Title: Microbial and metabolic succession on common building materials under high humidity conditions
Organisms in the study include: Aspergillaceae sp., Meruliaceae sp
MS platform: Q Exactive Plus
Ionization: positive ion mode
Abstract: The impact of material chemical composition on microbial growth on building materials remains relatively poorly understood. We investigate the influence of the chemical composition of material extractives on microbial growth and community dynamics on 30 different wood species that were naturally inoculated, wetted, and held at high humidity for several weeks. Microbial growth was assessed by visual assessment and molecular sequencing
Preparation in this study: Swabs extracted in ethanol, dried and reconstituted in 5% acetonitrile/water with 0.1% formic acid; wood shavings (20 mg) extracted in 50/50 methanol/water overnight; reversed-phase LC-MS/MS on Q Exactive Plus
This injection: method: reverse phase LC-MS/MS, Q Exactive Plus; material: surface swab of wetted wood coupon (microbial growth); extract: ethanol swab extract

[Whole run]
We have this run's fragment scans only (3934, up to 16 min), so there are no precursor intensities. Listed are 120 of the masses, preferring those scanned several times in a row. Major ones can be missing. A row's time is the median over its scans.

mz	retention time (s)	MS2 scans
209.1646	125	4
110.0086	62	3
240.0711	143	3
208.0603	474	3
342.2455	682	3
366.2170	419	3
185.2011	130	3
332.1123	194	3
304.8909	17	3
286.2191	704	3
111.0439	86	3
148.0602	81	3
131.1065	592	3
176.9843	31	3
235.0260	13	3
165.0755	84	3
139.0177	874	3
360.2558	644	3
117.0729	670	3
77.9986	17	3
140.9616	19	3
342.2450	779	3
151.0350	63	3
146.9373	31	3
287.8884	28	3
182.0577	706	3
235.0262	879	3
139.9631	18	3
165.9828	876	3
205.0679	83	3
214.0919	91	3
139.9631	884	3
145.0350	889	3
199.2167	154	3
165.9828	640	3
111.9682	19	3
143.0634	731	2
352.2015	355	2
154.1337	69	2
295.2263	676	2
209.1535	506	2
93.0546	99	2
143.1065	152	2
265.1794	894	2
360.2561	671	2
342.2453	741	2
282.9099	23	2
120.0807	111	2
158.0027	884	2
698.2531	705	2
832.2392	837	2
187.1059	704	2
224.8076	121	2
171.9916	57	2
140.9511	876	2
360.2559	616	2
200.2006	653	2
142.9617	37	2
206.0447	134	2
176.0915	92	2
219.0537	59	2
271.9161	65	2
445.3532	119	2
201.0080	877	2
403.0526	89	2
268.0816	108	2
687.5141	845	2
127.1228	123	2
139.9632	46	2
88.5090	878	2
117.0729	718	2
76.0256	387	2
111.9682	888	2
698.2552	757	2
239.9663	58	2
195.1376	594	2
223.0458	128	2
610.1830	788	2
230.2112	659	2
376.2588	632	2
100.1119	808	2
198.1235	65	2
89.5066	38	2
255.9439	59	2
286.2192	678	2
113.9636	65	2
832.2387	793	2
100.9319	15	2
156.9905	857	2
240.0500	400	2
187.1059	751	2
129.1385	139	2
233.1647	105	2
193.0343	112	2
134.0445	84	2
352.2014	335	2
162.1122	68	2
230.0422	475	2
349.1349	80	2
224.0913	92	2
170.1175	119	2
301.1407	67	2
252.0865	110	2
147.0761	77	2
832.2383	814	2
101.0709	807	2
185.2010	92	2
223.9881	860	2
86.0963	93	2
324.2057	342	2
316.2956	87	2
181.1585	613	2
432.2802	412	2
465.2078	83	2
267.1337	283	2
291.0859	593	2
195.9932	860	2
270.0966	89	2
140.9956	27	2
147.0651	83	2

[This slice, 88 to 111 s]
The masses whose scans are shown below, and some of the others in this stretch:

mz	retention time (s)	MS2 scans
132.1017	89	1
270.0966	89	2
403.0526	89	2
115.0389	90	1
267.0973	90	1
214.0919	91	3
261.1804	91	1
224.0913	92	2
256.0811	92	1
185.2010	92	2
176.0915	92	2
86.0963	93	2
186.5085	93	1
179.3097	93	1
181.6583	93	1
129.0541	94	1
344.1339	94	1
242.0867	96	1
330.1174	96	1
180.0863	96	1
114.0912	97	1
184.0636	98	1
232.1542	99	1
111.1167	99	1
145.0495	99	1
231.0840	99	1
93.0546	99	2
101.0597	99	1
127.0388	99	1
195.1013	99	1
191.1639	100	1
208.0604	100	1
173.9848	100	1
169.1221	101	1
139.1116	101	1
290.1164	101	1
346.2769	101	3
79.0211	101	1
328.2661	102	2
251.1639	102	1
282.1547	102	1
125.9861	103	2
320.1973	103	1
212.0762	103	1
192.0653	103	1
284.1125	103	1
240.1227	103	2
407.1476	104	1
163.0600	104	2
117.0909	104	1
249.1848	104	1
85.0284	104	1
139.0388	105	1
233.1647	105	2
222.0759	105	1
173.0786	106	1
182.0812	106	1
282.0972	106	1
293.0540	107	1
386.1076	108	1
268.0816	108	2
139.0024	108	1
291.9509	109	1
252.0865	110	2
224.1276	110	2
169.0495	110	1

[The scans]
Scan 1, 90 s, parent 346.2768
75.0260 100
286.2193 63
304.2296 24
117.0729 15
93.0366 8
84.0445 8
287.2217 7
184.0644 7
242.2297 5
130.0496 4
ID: Losses from the precursor: C3H6 to 304.2296. Formula candidates: C19H40NO2S+ 0.60. If right, neutral C19H39NO2S, [M+H]+. Under C19H40NO2S+: assigned product ions: 304.2296 C16H34NO2S+, 286.2193 C16H32NOS+, 117.0729 C6H13S+, 93.0366 C3H9OS+, 84.0445 C4H6NO+, 75.0260 C3H7S+.

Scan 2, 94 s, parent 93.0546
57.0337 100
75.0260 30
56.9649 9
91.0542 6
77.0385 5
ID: [M+H]+ of C3H8O3; best candidate, uncertain: Glycerol, OCC(O)CO. Likely class: Organooxygen compounds. A better scan would help confirm this.
Possible structures for C3H8O3 [M+H]+ (probability): Glycerol, OCC(O)CO 0.63 | propane-1,1,2-triol, CC(O)C(O)O 0.07 | propane-1,2,2-triol, CC(O)(O)CO 0.03 | none of these 0.27
Fragment ions: 57.0337 = C3H5O+

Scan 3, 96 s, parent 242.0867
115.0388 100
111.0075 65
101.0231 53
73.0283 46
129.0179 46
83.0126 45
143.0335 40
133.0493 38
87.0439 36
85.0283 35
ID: Ion C7H16NO8+, likely [M+NH4]+ of C7H12O8; structure open.
Fragment ions: 143.0335 = C6H7O4+ | 133.0493 = C5H9O4+ | 129.0179 = C5H5O4+ | 115.0388 = C5H7O3+ | 111.0075 = C5H3O3+ | 101.0231 = C4H5O3+ | 87.0439 = C4H7O2+ | 85.0283 = C4H5O2+ | 83.0126 = C4H3O2+ | 73.0283 = C3H5O2+

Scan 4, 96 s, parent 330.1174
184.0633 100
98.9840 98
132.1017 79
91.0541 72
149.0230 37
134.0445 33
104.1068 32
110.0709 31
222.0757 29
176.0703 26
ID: Ion C14H20NO8+, likely [M+H]+ of C14H19NO8; structure open. A better scan would help confirm this.
Fragment ions: 222.0757 = C11H12NO4+ | 176.0703 = C10H10NO2+ | 149.0230 = C8H5O3+ | 134.0445 = C4H8NO4+ | 132.1017 = C6H14NO2+ | 104.1068 = C5H14NO+ | 91.0541 = C7H7+

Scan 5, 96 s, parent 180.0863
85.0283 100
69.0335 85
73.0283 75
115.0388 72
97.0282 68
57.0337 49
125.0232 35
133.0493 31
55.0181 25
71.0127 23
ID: Ion formula C6H14NO5+; adduct and structure open.
Fragment ions: 133.0493 = C5H9O4+ | 115.0388 = C5H7O3+ | 97.0282 = C5H5O2+ | 85.0283 = C4H5O2+ | 73.0283 = C3H5O2+ | 71.0127 = C3H3O2+ | 69.0335 = C4H5O+ | 57.0337 = C3H5O+ | 55.0181 = C3H3O+

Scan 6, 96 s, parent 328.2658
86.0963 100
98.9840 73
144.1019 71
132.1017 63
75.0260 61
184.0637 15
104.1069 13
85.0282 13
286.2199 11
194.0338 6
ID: Losses from the precursor: C3H6 to 286.2199. Fragments with one fitting formula: 104.1069 C5H14NO+, 86.0963 C5H12N+, 85.0282 C4H5O2+.

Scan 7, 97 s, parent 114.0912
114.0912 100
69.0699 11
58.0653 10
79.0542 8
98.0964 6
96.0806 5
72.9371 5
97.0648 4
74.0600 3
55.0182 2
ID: Ion formula C6H12NO+; adduct and structure open.
Fragment ions: 114.0912 = C6H12NO+ precursor | 97.0648 = C6H9O+ | 96.0806 = C6H10N+ | 79.0542 = C6H7+ | 74.0600 = C3H8NO+ | 69.0699 = C5H9+ | 58.0653 = C3H8N+ | 55.0182 = C3H3O+

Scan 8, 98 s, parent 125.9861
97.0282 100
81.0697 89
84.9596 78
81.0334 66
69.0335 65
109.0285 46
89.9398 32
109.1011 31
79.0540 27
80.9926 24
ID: Unassigned.

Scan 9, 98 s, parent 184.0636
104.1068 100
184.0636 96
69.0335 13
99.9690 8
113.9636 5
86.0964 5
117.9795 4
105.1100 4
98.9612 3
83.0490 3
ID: [M+H]+ of C5H13NO4S; best candidate, uncertain: choline sulfate, C[N+](C)(C)CCOS(=O)(=O)[O-].
Possible structures for C5H13NO4S [M+H]+ (probability): choline sulfate, C[N+](C)(C)CCOS(=O)(=O)[O-] 0.69 | none of these 0.31
Fragment ions: 184.0636 = C5H14NO4S+ precursor | 104.1068 = C5H14NO+ | 86.0964 = C5H12N+ | 69.0335 = C4H5O+

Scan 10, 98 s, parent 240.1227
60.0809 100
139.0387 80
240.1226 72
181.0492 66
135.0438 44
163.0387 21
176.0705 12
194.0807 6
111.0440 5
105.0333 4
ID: Ion formula C12H18NO4+; adduct and structure open. Likely class: Carboxylic acids and derivatives.
Fragment ions: 240.1226 = C12H18NO4+ precursor | 194.0807 = C10H12NO3+ | 181.0492 = C9H9O4+ | 176.0705 = C10H10NO2+ | 163.0387 = C9H7O3+ | 139.0387 = C7H7O3+ | 135.0438 = C8H7O2+ | 111.0440 = C6H7O2+ | 105.0333 = C7H5O+ | 60.0809 = C3H10N+

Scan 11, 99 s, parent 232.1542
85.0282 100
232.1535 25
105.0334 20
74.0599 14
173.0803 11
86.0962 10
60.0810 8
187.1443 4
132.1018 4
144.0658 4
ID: acylcarnitine; CAR 4:0; C11H21NO4; [M+H]+. The spectrum gives chain length, not branching or attachment site.
Fragment ions: 232.1535 = C11H22NO4+ precursor | 173.0803 = C8H13O4+ | 144.0658 = C6H10NO3+ | 132.1018 = C6H14NO2+ | 105.0334 = C7H5O+ | 86.0962 = C5H12N+ | 85.0282 = C4H5O2+ | 74.0599 = C3H8NO+ | 60.0810 = C3H10N+

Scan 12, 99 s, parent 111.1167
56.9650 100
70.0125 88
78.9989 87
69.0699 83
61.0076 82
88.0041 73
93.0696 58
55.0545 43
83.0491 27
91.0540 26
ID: Losses from the precursor: C3H6 to 69.0699, C4H8 to 55.0545. Fragments with one fitting formula: 69.0699 C5H9+, 55.0545 C4H7+.

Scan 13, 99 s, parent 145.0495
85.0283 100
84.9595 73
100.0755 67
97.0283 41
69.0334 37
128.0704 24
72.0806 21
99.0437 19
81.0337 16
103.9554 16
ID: Ion formula C6H9O4+; adduct and structure open.
Fragment ions: 99.0437 = C5H7O2+ | 97.0283 = C5H5O2+ | 85.0283 = C4H5O2+ | 81.0337 = C5H5O+ | 69.0334 = C4H5O+

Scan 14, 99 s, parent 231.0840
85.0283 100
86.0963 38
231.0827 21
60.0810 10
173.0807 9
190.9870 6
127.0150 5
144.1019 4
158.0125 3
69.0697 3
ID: Fragments with one fitting formula: 60.0810 C3H10N+.

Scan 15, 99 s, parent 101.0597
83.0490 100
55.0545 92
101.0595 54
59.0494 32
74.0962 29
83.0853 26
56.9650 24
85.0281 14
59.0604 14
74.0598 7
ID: Ion C5H9O2+, likely [M+H]+ of C5H8O2; structure open.
Possible structures for C5H8O2 [M+H]+ (probability): Acetylacetone, CC(=O)CC(C)=O 0.25 | 4-Oxopentanal, CC(=O)CCC=O 0.11 | Glutaraldehyde, O=CCCCC=O 0.07 | 5-valerolactone, O=C1CCCCO1 0.06 | none of these 0.51
Fragment ions: 101.0595 = C5H9O2+ precursor | 85.0281 = C4H5O2+ | 83.0490 = C5H7O+ | 59.0494 = C3H7O+ | 55.0545 = C4H7+

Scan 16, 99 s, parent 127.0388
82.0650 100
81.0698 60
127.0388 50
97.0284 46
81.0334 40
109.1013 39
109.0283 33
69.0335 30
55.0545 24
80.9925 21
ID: Ion formula C6H7O3+; adduct and structure open. A better scan would help confirm this. Much of the strong signal is not assigned to this ion.

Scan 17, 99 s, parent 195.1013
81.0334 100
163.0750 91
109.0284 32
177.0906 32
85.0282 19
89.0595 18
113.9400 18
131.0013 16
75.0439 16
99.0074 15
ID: Ion formula C11H15O3+; adduct and structure open.
Fragment ions: 177.0906 = C11H13O2+ | 163.0750 = C10H11O2+ | 109.0284 = C6H5O2+ | 99.0074 = C4H3O3+ | 85.0282 = C4H5O2+ | 81.0334 = C5H5O+ | 75.0439 = C3H7O2+

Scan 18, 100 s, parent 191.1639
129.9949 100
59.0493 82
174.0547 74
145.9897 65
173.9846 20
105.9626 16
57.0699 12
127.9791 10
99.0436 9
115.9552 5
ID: Ion C10H23O3+, likely [M+H]+ of C10H22O3; structure open. Much of the strong signal is not assigned to this ion.

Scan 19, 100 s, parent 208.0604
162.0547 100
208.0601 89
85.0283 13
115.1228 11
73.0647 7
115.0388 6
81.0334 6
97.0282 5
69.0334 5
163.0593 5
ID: Ion formula C10H10NO4+; adduct and structure open.
Fragment ions: 208.0601 = C10H10NO4+ precursor | 162.0547 = C9H8NO2+ | 115.0388 = C5H7O3+ | 97.0282 = C5H5O2+ | 85.0283 = C4H5O2+ | 81.0334 = C5H5O+ | 69.0334 = C4H5O+

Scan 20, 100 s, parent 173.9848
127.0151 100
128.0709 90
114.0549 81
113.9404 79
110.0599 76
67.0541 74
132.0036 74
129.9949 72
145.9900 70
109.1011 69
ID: Reads as iron adduct ion (FeC4H8NO3+). A better scan would help confirm this.

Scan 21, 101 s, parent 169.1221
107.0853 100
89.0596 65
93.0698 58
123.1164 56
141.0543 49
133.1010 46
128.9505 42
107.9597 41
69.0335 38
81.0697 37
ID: Ion C10H17O2+, likely [M+H]+ of C10H16O2; structure open.
Fragment ions: 133.1010 = C10H13+ | 123.1164 = C9H15+ | 107.0853 = C8H11+ | 93.0698 = C7H9+ | 81.0697 = C6H9+ | 69.0335 = C4H5O+

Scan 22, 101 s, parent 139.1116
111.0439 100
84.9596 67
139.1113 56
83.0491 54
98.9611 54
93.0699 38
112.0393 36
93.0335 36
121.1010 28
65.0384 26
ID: Ion formula C9H15O+; adduct and structure open. Much of the strong signal is not assigned to this ion.

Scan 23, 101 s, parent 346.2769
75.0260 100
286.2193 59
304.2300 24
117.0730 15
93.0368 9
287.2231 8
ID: Losses from the precursor: C3H6 to 304.2300. Formula candidates: C19H40NO2S+ 0.31.

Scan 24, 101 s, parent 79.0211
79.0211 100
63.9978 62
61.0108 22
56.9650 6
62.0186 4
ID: C2H6OS, seen as [M+H]+; assigned to Dimethyl sulfoxide, C[S+](C)[O-].
Possible structures for C2H6OS [M+H]+ (probability): Dimethyl sulfoxide, C[S+](C)[O-] 0.90 | none of these 0.10
Fragment ions: 79.0211 = C2H7OS+ precursor | 61.0108 = C2H5S+

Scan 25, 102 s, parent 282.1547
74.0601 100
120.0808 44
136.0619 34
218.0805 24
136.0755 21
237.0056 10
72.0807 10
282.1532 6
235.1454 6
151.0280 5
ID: Fragments with one fitting formula: 136.0619 C5H6N5+, 74.0601 C3H8NO+, 72.0807 C4H10N+.

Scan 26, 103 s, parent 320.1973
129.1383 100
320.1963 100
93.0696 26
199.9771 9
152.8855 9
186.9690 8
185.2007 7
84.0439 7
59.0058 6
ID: Fragments with one fitting formula: 129.1383 C7H17N2+, 93.0696 C7H9+, 84.0439 C4H6NO+. Formula candidates: C17H26N3O3+ 0.20.

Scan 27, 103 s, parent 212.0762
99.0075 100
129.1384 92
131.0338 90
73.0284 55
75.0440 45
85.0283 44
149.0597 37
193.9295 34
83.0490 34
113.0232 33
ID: Ion formula C6H14NO7+; adduct and structure open.
Possible structures for C6H10O7 [M+NH4]+ (probability): 2,3,4,5-tetrahydroxy-6-oxohexanoic acid, O=CC(O)C(O)C(O)C(O)C(=O)O 0.07 | Glucuronic acid, O=C(O)C1OC(O)C(O)C(O)C1O 0.07 | 5-Keto-D-gluconate, O=C(O)C(O)C(O)C(O)C(=O)CO 0.03 | none of these 0.83
Fragment ions: 131.0338 = C5H7O4+ | 113.0232 = C5H5O3+ | 99.0075 = C4H3O3+ | 85.0283 = C4H5O2+ | 83.0490 = C5H7O+ | 75.0440 = C3H7O2+ | 73.0284 = C3H5O2+

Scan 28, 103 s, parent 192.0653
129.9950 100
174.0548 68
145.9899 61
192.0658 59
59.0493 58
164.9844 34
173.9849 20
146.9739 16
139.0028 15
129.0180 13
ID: Ion formula C10H10NO3+; adduct and structure open. A better scan would help confirm this.

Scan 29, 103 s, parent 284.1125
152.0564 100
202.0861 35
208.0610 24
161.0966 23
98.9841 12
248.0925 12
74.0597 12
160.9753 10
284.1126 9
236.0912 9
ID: Ion formula C13H18NO6+; adduct and structure open. A better scan would help confirm this.

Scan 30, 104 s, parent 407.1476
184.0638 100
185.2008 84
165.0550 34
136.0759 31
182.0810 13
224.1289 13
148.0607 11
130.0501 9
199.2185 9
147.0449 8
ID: Fragments with one fitting formula: 148.0607 C5H10NO4+, 136.0759 C8H10NO+, 130.0501 C5H8NO3+.

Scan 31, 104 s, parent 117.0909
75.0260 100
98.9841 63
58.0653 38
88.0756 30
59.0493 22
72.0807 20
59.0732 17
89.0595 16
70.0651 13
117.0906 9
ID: Losses from the precursor: C2H4 to 89.0595. Fragments with one fitting formula: 89.0595 C4H9O2+, 88.0756 C4H10NO+, 72.0807 C4H10N+, 70.0651 C4H8N+, 59.0493 C3H7O+, 58.0653 C3H8N+.

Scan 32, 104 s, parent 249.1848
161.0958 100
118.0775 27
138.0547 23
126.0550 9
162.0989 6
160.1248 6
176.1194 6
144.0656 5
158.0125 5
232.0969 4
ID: Ion C16H25O2+, likely [M+H]+ of C16H24O2; structure open.
Fragment ions: 161.0958 = C11H13O+ | 118.0775 = C9H10+•

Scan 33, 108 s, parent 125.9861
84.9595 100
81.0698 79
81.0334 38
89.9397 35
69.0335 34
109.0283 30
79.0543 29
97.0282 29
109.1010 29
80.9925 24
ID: No annotation.

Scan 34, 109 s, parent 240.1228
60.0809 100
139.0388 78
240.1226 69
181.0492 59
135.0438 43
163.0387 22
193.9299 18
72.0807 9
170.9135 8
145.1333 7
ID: Ion formula C12H18NO4+; adduct and structure open. Likely class: Carboxylic acids and derivatives.
Possible structures for C12H17NO4 [M]+ (probability): 3-(3,4-dihydroxyphenyl)-2-(trimethylazaniumyl)propanoate, C[N+](C)(C)C(Cc1ccc(O)c(O)c1)C(=O)[O-] 0.40 | none of these 0.60
Fragment ions: 240.1226 = C12H18NO4+ precursor | 181.0492 = C9H9O4+ | 163.0387 = C9H7O3+ | 139.0388 = C7H7O3+ | 135.0438 = C8H7O2+ | 72.0807 = C4H10N+ | 60.0809 = C3H10N+

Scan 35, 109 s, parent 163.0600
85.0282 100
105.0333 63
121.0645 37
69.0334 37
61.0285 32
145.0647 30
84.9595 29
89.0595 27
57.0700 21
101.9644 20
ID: Ion formula C6H11O5+; adduct and structure open.
Fragment ions: 89.0595 = C4H9O2+ | 85.0282 = C4H5O2+ | 69.0334 = C4H5O+ | 61.0285 = C2H5O2+ | 57.0700 = C4H9+

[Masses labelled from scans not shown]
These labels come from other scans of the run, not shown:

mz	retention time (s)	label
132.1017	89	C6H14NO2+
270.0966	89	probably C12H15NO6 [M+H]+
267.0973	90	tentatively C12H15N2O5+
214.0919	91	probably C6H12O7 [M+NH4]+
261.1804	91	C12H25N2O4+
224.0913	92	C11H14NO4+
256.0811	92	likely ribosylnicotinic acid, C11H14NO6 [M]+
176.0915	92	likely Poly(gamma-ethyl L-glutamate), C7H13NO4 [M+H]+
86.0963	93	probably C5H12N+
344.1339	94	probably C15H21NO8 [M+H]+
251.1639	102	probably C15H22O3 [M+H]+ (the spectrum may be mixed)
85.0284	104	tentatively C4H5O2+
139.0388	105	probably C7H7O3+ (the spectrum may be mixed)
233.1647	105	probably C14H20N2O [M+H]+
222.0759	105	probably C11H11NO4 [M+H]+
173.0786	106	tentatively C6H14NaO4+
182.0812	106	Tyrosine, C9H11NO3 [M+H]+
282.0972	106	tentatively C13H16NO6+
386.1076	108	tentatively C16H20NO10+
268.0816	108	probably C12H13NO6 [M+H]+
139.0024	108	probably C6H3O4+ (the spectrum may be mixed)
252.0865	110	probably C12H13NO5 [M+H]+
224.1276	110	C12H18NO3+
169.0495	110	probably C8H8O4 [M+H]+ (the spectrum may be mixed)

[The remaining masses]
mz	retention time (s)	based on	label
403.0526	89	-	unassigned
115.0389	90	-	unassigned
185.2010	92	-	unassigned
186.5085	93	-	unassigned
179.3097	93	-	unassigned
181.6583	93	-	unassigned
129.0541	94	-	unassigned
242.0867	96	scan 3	probably C7H12O8 [M+NH4]+
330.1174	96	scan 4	probably C14H19NO8 [M+H]+
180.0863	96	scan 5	C6H14NO5+
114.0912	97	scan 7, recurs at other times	C6H12NO+ (perhaps background, or a peak's tail)
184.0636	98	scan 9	tentatively choline sulfate, C5H13NO4S [M+H]+
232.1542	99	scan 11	CAR 4:0, C11H21NO4 [M+H]+
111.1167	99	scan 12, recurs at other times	unassigned (perhaps background, or a peak's tail)
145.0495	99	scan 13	C6H9O4+
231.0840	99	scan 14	unassigned
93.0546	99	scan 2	tentatively Glycerol, C3H8O3 [M+H]+
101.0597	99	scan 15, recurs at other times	probably C5H8O2 [M+H]+ (perhaps background, or a peak's tail)
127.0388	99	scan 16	probably C6H7O3+ (the spectrum may be mixed)
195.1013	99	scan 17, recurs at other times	C11H15O3+ (perhaps background, or a peak's tail)
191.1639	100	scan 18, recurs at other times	probably C10H22O3 [M+H]+ (the spectrum may be mixed) (perhaps background, or a peak's tail)
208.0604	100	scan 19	C10H10NO4+
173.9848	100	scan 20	probably an iron adduct ion
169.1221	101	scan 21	probably C10H16O2 [M+H]+
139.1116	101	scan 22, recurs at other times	probably C9H15O+ (the spectrum may be mixed) (perhaps background, or a peak's tail)
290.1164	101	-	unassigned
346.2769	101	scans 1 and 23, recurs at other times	unassigned (perhaps background, or a peak's tail)
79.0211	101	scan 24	Dimethyl sulfoxide, C2H6OS [M+H]+, usually a lab contaminant
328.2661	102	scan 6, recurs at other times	unassigned (perhaps background, or a peak's tail)
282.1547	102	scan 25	unassigned
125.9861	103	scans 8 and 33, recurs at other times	unassigned (perhaps background, or a peak's tail)
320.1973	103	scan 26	unassigned
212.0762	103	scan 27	C6H14NO7+
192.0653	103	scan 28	probably C10H10NO3+
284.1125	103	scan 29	probably C13H18NO6+
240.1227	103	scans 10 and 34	C12H18NO4+
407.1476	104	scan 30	unassigned
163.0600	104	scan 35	C6H11O5+
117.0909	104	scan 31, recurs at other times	unassigned (perhaps background, or a peak's tail)
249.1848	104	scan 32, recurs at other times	probably C16H24O2 [M+H]+ (perhaps background, or a peak's tail)
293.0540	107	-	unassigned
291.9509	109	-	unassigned